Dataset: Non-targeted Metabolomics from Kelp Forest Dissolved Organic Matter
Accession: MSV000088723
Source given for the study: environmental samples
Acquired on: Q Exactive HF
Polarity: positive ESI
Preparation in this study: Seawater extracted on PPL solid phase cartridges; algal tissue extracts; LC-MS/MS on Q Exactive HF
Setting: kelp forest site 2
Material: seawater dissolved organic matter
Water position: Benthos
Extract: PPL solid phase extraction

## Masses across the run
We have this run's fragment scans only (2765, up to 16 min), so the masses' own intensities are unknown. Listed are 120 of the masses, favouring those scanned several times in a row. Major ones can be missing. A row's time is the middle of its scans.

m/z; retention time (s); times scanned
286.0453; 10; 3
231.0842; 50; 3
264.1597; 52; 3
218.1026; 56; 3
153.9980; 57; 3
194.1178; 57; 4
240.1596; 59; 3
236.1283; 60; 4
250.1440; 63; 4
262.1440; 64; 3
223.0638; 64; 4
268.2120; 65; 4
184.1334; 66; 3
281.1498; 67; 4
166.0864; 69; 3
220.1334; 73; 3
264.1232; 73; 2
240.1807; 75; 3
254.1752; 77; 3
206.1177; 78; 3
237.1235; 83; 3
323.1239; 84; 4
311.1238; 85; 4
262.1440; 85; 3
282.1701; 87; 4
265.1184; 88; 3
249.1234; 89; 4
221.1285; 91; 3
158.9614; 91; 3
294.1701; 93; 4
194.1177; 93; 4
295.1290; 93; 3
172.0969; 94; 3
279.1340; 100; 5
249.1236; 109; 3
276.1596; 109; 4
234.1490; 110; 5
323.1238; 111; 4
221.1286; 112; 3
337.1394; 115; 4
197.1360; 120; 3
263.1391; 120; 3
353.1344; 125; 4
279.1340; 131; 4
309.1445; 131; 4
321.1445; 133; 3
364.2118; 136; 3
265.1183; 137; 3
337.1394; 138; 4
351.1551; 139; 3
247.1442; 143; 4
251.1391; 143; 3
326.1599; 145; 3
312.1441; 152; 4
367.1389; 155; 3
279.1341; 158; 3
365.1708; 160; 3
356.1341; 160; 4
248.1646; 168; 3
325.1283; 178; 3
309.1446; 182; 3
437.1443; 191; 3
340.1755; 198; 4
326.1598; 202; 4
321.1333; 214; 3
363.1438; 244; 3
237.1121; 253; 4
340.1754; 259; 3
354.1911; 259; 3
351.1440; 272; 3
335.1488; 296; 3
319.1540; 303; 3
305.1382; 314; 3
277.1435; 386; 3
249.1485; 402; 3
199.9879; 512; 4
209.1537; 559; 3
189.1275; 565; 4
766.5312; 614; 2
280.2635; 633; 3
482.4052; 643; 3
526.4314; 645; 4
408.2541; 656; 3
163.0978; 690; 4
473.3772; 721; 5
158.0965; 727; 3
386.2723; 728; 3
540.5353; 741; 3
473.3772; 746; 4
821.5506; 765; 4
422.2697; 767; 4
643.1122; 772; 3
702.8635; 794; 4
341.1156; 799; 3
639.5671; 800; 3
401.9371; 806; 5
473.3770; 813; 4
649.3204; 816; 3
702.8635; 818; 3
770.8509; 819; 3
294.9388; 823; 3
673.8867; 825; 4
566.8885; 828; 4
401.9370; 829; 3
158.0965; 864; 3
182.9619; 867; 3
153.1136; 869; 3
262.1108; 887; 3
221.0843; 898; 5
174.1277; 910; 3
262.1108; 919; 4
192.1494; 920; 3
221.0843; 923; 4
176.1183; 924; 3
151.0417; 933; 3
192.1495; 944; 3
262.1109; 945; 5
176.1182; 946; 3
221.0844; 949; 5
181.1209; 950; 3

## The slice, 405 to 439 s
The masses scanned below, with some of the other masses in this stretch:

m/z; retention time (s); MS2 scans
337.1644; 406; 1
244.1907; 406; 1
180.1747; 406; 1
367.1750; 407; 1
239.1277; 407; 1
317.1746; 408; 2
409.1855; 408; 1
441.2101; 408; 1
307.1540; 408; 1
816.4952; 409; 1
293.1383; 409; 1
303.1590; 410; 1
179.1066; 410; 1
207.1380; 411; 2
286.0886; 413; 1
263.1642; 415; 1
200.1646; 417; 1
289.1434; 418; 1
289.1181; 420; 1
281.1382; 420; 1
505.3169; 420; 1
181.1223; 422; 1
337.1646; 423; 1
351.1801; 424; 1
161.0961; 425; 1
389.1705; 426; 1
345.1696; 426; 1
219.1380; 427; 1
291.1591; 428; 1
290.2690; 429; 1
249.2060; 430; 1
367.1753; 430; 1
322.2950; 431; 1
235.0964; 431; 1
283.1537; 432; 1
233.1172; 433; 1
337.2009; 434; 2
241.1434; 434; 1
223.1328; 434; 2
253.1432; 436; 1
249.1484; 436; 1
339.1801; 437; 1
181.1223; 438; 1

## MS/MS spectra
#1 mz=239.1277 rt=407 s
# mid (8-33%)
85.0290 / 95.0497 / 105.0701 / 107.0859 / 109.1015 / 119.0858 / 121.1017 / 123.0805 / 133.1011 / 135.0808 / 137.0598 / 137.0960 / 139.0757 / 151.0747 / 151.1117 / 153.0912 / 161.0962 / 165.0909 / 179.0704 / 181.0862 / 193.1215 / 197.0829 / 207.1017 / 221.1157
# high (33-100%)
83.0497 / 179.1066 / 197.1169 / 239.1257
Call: C13H19O4+; most likely C13H18O4 as [M+H]+. No structure assigned. Estimated probability 0.95.
Peaks: 83.0497 = C5H7O+; 85.0290 = C4H5O2+; 95.0497 = C6H7O+; 105.0701 = C8H9+; 107.0859 = C8H11+; 109.1015 = C8H13+; 119.0858 = C9H11+; 121.1017 = C9H13+; 123.0805 = C8H11O+; 133.1011 = C10H13+; 135.0808 = C9H11O+; 137.0598 = C8H9O2+; 137.0960 = C9H13O+; 139.0757 = C8H11O2+; 151.1117 = C10H15O+; 153.0912 = C9H13O2+; 161.0962 = C11H13O+; 165.0909 = C10H13O2+; 179.0704 = C10H11O3+; 179.1066 = C11H15O2+; 181.0862 = C10H13O3+; 197.1169 = C11H17O3+; 207.1017 = C12H15O3+; 239.1257 = C13H19O4+ (precursor)

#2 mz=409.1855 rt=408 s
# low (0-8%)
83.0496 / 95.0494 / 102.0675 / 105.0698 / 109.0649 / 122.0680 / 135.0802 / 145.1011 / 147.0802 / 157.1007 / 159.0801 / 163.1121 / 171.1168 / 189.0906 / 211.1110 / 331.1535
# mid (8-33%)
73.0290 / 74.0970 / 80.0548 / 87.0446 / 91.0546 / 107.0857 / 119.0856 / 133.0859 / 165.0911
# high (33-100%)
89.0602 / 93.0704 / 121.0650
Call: C21H29O8+; most likely C21H28O8 as [M+H]+. No structure assigned. Estimated probability 0.98.
Peaks: 73.0290 = C3H5O2+; 83.0496 = C5H7O+; 87.0446 = C4H7O2+; 89.0602 = C4H9O2+; 91.0546 = C7H7+; 93.0704 = C7H9+; 95.0494 = C6H7O+; 105.0698 = C8H9+; 107.0857 = C8H11+; 109.0649 = C7H9O+; 119.0856 = C9H11+; 121.0650 = C8H9O+; 133.0859 = C6H13O3+; 135.0802 = C9H11O+; 145.1011 = C11H13+; 147.0802 = C10H11O+; 157.1007 = C12H13+; 159.0801 = C11H11O+; 163.1121 = C11H15O+; 165.0911 = C10H13O2+; 171.1168 = C13H15+; 189.0906 = C12H13O2+

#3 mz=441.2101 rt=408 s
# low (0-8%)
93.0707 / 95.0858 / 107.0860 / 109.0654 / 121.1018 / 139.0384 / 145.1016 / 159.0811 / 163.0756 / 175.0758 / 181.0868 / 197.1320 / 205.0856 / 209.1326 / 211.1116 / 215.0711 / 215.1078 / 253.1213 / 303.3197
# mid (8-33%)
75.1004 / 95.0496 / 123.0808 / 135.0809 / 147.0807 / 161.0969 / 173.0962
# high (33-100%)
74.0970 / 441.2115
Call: Fragments with one fitting formula: 173.0962 C12H13O+, 145.1016 C11H13+, 135.0809 C9H11O+, 123.0808 C8H11O+, 121.1018 C9H13+, 109.0654 C7H9O+, 107.0860 C8H11+, 95.0858 C7H11+, 95.0496 C6H7O+, 74.0970 C4H12N+.

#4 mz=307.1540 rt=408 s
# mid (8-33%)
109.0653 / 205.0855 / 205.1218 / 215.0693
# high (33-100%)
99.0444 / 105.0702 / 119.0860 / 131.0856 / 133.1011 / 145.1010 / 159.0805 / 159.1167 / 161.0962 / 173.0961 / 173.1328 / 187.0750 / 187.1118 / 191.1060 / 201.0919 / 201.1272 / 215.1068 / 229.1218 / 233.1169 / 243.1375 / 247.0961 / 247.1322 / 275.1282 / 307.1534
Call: Ion formula C17H23O5+; adduct and structure open. Estimated probability 1.00.
Peaks: 99.0444 = C5H7O2+; 105.0702 = C8H9+; 109.0653 = C7H9O+; 119.0860 = C9H11+; 131.0856 = C10H11+; 133.1011 = C10H13+; 145.1010 = C11H13+; 159.0805 = C11H11O+; 159.1167 = C12H15+; 161.0962 = C11H13O+; 173.0961 = C12H13O+; 173.1328 = C13H17+; 187.0750 = C12H11O2+; 187.1118 = C13H15O+; 201.0919 = C13H13O2+; 201.1272 = C14H17O+; 205.0855 = C12H13O3+; 215.1068 = C14H15O2+; 233.1169 = C14H17O3+; 247.0961 = C14H15O4+; 275.1282 = C16H19O4+; 307.1534 = C17H23O5+ (precursor)

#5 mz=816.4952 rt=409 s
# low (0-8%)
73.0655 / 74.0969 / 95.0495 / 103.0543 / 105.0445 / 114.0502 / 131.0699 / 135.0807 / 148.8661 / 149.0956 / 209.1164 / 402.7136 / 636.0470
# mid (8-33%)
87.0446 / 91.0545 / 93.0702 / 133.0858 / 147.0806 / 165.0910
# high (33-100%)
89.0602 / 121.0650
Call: C38H74NO17+; most likely C38H70O17 as [M+NH4]+. No structure assigned. Estimated probability 0.76.
Ranked candidates for C38H70O17 [M+NH4]+: OCCOCCOCCOCCOCCOCCOCCOCCOCCOCCOCCOCCOCCOCCOCCOCCOc1ccccc1 (in silico) 21%; something else 79%
Peaks: 87.0446 = C4H7O2+; 89.0602 = C4H9O2+; 91.0545 = C7H7+; 93.0702 = C7H9+; 95.0495 = C6H7O+; 103.0543 = C8H7+; 121.0650 = C8H9O+; 131.0699 = C6H11O3+; 133.0858 = C6H13O3+; 147.0806 = C10H11O+; 149.0956 = C10H13O+; 165.0910 = C10H13O2+

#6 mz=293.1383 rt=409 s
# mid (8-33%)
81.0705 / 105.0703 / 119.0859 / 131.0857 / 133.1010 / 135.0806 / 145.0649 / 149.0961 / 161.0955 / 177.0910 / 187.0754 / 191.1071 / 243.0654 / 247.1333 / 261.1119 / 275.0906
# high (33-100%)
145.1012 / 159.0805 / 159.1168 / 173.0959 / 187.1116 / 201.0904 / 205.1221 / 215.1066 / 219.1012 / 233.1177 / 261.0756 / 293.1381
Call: Ion formula C16H21O5+; adduct and structure open. Estimated probability 1.00.
Peaks: 81.0705 = C6H9+; 105.0703 = C8H9+; 119.0859 = C9H11+; 131.0857 = C10H11+; 133.1010 = C10H13+; 135.0806 = C9H11O+; 145.0649 = C10H9O+; 145.1012 = C11H13+; 149.0961 = C10H13O+; 159.0805 = C11H11O+; 159.1168 = C12H15+; 161.0955 = C11H13O+; 173.0959 = C12H13O+; 177.0910 = C11H13O2+; 187.0754 = C12H11O2+; 187.1116 = C13H15O+; 191.1071 = C12H15O2+; 205.1221 = C13H17O2+; 215.1066 = C14H15O2+; 219.1012 = C13H15O3+; 233.1177 = C14H17O3+; 247.1333 = C15H19O3+; 261.1119 = C15H17O4+; 293.1381 = C16H21O5+ (precursor)

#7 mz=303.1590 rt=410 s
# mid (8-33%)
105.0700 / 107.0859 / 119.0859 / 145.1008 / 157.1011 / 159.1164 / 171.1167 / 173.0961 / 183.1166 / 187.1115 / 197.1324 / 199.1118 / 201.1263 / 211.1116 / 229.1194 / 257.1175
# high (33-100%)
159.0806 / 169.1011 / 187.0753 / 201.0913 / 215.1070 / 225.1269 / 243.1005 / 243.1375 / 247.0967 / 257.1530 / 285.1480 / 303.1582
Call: Ion formula C18H23O4+; adduct and structure open. Estimated probability 1.00.
Peaks: 105.0700 = C8H9+; 107.0859 = C8H11+; 119.0859 = C9H11+; 145.1008 = C11H13+; 157.1011 = C12H13+; 159.0806 = C11H11O+; 159.1164 = C12H15+; 169.1011 = C13H13+; 171.1167 = C13H15+; 173.0961 = C12H13O+; 183.1166 = C14H15+; 187.0753 = C12H11O2+; 187.1115 = C13H15O+; 197.1324 = C15H17+; 199.1118 = C14H15O+; 201.0913 = C13H13O2+; 211.1116 = C15H15O+; 215.1070 = C14H15O2+; 247.0967 = C14H15O4+; 257.1175 = C16H17O3+; 303.1582 = C18H23O4+ (precursor)

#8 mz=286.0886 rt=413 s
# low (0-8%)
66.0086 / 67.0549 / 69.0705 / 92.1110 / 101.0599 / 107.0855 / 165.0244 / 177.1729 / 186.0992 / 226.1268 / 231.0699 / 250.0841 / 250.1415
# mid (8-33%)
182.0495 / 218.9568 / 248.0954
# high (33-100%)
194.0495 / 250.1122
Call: C11H17ClN5S+; most likely C11H16ClN5S as [M+H]+. No structure assigned. Estimated probability 0.73.
Peaks: 182.0495 = C6H8N5S+; 194.0495 = C7H8N5S+; 250.1122 = C11H16N5S+

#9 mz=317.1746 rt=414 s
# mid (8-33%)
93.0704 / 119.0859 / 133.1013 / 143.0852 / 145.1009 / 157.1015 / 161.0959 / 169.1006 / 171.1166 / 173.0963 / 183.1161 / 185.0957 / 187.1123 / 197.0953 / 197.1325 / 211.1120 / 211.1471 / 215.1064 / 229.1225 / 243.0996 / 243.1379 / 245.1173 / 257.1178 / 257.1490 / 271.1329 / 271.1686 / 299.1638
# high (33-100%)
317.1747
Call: Ion formula C19H25O4+; adduct and structure open. Estimated probability 1.00.
Peaks: 93.0704 = C7H9+; 119.0859 = C9H11+; 133.1013 = C10H13+; 143.0852 = C11H11+; 145.1009 = C11H13+; 157.1015 = C12H13+; 161.0959 = C11H13O+; 169.1006 = C13H13+; 171.1166 = C13H15+; 173.0963 = C12H13O+; 185.0957 = C13H13O+; 187.1123 = C13H15O+; 197.1325 = C15H17+; 211.1120 = C15H15O+; 215.1064 = C14H15O2+; 229.1225 = C15H17O2+; 243.1379 = C16H19O2+; 245.1173 = C15H17O3+; 257.1178 = C16H17O3+; 271.1329 = C17H19O3+; 317.1747 = C19H25O4+ (precursor)

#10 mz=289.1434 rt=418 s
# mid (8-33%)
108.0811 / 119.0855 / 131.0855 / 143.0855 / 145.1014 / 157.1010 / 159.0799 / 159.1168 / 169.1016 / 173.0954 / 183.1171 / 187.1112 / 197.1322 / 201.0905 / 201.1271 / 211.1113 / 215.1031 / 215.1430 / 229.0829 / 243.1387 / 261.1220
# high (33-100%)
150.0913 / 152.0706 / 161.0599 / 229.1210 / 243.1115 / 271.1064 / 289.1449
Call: Best ion formula, uncertain: C17H21O4+.

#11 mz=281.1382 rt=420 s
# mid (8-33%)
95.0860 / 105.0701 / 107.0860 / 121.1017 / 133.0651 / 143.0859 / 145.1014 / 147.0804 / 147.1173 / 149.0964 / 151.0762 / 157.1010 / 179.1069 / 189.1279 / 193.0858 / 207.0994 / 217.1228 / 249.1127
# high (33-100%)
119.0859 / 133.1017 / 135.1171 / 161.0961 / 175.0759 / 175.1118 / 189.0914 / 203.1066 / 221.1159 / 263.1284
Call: C15H21O5+; most likely C15H20O5 as [M+H]+. No structure assigned. This scan alone may not settle the call. Estimated probability 0.81.
Peaks: 95.0860 = C7H11+; 105.0701 = C8H9+; 107.0860 = C8H11+; 119.0859 = C9H11+; 121.1017 = C9H13+; 133.0651 = C9H9O+; 133.1017 = C10H13+; 135.1171 = C10H15+; 143.0859 = C11H11+; 145.1014 = C11H13+; 147.0804 = C10H11O+; 147.1173 = C11H15+; 149.0964 = C10H13O+; 151.0762 = C9H11O2+; 157.1010 = C12H13+; 161.0961 = C11H13O+; 175.0759 = C11H11O2+; 175.1118 = C12H15O+; 179.1069 = C11H15O2+; 189.0914 = C12H13O2+; 189.1279 = C13H17O+; 193.0858 = C11H13O3+; 203.1066 = C13H15O2+; 217.1228 = C14H17O2+; 249.1127 = C14H17O4+; 263.1284 = C15H19O4+

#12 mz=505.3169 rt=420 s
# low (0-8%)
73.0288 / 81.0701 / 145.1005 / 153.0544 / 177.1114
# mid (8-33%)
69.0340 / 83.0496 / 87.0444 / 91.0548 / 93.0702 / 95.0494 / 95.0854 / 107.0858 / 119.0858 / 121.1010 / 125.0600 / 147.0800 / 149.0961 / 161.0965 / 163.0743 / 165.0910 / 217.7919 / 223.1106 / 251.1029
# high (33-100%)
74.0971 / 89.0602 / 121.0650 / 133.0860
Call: Fragments with one fitting formula: 149.0961 C10H13O+, 133.0860 C6H13O3+, 125.0600 C7H9O2+, 121.0650 C8H9O+, 119.0858 C9H11+, 107.0858 C8H11+, 95.0854 C7H11+, 95.0494 C6H7O+, 93.0702 C7H9+, 91.0548 C7H7+, 89.0602 C4H9O2+, 87.0444 C4H7O2+, 83.0496 C5H7O+, 81.0701 C6H9+, 74.0971 C4H12N+, 73.0288 C3H5O2+, 69.0340 C4H5O+. Possible markers: 133.0860 (polyethylene glycol unit), 89.0602 (polyethylene glycol unit).

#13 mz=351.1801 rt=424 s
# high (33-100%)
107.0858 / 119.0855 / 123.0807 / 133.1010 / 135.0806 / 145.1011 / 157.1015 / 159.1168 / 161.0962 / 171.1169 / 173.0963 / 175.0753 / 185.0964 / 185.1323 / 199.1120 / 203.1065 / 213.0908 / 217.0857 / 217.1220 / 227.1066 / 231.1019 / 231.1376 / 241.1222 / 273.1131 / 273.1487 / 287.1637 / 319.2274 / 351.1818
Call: C19H27O6+; most likely C19H26O6 as [M+H]+. No structure assigned. Estimated probability 0.83.
Peaks: 107.0858 = C8H11+; 119.0855 = C9H11+; 123.0807 = C8H11O+; 133.1010 = C10H13+; 135.0806 = C9H11O+; 145.1011 = C11H13+; 157.1015 = C12H13+; 159.1168 = C12H15+; 161.0962 = C11H13O+; 171.1169 = C13H15+; 173.0963 = C12H13O+; 175.0753 = C11H11O2+; 185.0964 = C13H13O+; 185.1323 = C14H17+; 199.1120 = C14H15O+; 203.1065 = C13H15O2+; 217.0857 = C13H13O3+; 217.1220 = C14H17O2+; 231.1019 = C14H15O3+; 231.1376 = C15H19O2+; 241.1222 = C16H17O2+; 273.1131 = C16H17O4+; 273.1487 = C17H21O3+; 351.1818 = C19H27O6+ (precursor)

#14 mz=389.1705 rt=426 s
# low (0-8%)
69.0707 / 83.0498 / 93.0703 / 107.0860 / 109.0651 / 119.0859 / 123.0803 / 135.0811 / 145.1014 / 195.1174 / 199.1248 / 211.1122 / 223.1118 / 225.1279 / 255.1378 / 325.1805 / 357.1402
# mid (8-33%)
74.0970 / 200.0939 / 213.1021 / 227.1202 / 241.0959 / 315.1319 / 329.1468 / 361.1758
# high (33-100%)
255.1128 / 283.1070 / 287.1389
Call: C20H25N2O6+; most likely C20H24N2O6 as [M+H]+. No structure assigned. Estimated probability 0.88.
Peaks: 69.0707 = C5H9+; 74.0970 = C4H12N+; 83.0498 = C5H7O+; 93.0703 = C7H9+; 107.0860 = C8H11+; 109.0651 = C7H9O+; 119.0859 = C9H11+; 123.0803 = C8H11O+; 135.0811 = C9H11O+; 145.1014 = C11H13+; 195.1174 = C15H15+; 211.1122 = C15H15O+; 213.1021 = C13H13N2O+; 223.1118 = C16H15O+; 225.1279 = C16H17O+; 255.1128 = C15H15N2O2+; 255.1378 = C17H19O2+; 287.1389 = C16H19N2O3+; 361.1758 = C19H25N2O5+

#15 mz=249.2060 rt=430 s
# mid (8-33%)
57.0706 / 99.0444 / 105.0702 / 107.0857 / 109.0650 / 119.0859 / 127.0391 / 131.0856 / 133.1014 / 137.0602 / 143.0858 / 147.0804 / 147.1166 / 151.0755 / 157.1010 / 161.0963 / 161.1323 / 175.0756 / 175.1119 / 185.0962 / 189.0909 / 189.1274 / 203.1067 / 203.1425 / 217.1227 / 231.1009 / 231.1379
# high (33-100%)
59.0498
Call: Ion formula C13H29O4+; adduct and structure open. This scan alone may not settle the call.

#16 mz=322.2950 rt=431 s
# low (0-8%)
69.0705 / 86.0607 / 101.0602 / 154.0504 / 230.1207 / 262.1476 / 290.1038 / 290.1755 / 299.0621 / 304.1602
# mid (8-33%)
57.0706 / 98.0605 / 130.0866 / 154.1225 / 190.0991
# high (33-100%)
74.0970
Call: Fragments with one fitting formula: 101.0602 C5H9O2+, 98.0605 C5H8NO+, 74.0970 C4H12N+.

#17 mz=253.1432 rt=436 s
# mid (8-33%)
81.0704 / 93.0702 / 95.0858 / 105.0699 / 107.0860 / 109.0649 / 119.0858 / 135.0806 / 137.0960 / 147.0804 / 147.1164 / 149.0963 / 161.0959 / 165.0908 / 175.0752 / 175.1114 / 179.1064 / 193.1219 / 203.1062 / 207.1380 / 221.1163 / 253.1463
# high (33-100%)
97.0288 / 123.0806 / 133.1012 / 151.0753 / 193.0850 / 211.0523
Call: C14H21O4+; most likely C14H20O4 as [M+H]+. No structure assigned. Estimated probability 0.83.
Peaks: 81.0704 = C6H9+; 93.0702 = C7H9+; 95.0858 = C7H11+; 97.0288 = C5H5O2+; 105.0699 = C8H9+; 107.0860 = C8H11+; 109.0649 = C7H9O+; 119.0858 = C9H11+; 123.0806 = C8H11O+; 133.1012 = C10H13+; 135.0806 = C9H11O+; 137.0960 = C9H13O+; 147.0804 = C10H11O+; 147.1164 = C11H15+; 149.0963 = C10H13O+; 151.0753 = C9H11O2+; 161.0959 = C11H13O+; 165.0908 = C10H13O2+; 175.0752 = C11H11O2+; 175.1114 = C12H15O+; 179.1064 = C11H15O2+; 193.1219 = C12H17O2+; 203.1062 = C13H15O2+; 207.1380 = C13H19O2+; 253.1463 = C14H21O4+ (precursor)

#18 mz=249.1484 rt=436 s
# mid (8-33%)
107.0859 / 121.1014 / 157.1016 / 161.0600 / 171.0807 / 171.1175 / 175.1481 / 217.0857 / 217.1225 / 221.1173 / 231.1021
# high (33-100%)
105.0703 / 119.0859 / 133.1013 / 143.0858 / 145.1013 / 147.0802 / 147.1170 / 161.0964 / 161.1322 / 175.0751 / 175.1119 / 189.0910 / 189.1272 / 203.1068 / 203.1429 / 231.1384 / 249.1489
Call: C15H21O3+; most likely C15H20O3 as [M+H]+. No structure assigned. Estimated probability 0.83.
Peaks: 105.0703 = C8H9+; 107.0859 = C8H11+; 119.0859 = C9H11+; 121.1014 = C9H13+; 133.1013 = C10H13+; 143.0858 = C11H11+; 145.1013 = C11H13+; 147.0802 = C10H11O+; 147.1170 = C11H15+; 157.1016 = C12H13+; 161.0600 = C10H9O2+; 161.0964 = C11H13O+; 161.1322 = C12H17+; 171.0807 = C12H11O+; 171.1175 = C13H15+; 175.0751 = C11H11O2+; 175.1119 = C12H15O+; 175.1481 = C13H19+; 189.0910 = C12H13O2+; 189.1272 = C13H17O+; 203.1068 = C13H15O2+; 203.1429 = C14H19O+; 217.1225 = C14H17O2+; 221.1173 = C13H17O3+; 231.1384 = C15H19O2+; 249.1489 = C15H21O3+ (precursor)

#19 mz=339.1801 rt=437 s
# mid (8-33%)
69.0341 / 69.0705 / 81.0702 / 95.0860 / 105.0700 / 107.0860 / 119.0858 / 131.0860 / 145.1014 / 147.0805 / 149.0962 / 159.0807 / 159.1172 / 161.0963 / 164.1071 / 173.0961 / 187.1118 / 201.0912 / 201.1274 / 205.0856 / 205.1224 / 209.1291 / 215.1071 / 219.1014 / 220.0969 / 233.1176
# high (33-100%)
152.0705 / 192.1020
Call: Best ion formula, uncertain: C18H27O6+.

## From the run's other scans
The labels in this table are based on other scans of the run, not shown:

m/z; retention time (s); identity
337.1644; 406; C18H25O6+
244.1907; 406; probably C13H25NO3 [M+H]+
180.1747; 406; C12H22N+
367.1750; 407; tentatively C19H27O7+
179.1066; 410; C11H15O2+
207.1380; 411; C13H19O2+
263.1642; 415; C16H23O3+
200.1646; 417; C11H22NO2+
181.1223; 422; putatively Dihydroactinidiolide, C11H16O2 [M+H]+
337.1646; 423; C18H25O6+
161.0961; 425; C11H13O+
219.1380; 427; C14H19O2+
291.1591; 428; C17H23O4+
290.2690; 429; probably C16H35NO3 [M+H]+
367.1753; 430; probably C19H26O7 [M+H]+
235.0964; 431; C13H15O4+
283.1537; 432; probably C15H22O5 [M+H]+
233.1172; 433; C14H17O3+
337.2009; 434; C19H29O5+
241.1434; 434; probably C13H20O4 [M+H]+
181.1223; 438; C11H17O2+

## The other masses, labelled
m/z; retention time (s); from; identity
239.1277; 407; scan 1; probably C13H18O4 [M+H]+
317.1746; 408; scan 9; C19H25O4+
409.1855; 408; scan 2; probably C21H28O8 [M+H]+
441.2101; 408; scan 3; unknown
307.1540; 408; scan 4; C17H23O5+
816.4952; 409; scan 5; probably C38H70O17 [M+NH4]+, in a PEG-type series, so probably a contaminant
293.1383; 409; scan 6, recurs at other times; C16H21O5+ (perhaps background, or a peak's tail)
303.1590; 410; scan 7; C18H23O4+
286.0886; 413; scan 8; probably C11H16ClN5S [M+H]+
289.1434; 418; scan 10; tentatively C17H21O4+
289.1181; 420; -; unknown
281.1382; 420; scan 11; probably C15H20O5 [M+H]+
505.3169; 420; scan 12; unknown
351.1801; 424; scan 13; probably C19H26O6 [M+H]+
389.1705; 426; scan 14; probably C20H24N2O6 [M+H]+
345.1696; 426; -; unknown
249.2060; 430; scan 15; probably C13H29O4+
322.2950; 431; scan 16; unknown
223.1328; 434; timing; probably [M+H-H2O]+ of the molecule that gives 241.1434 (C13H20O4)
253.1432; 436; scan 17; probably C14H20O4 [M+H]+
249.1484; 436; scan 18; probably C15H20O3 [M+H]+
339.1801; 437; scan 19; tentatively C18H27O6+

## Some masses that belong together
- At 434 s, 2 masses probably come from one molecule, C13H20O4: 241.1434 [M+H]+ and 223.1328 [M+H-H2O]+.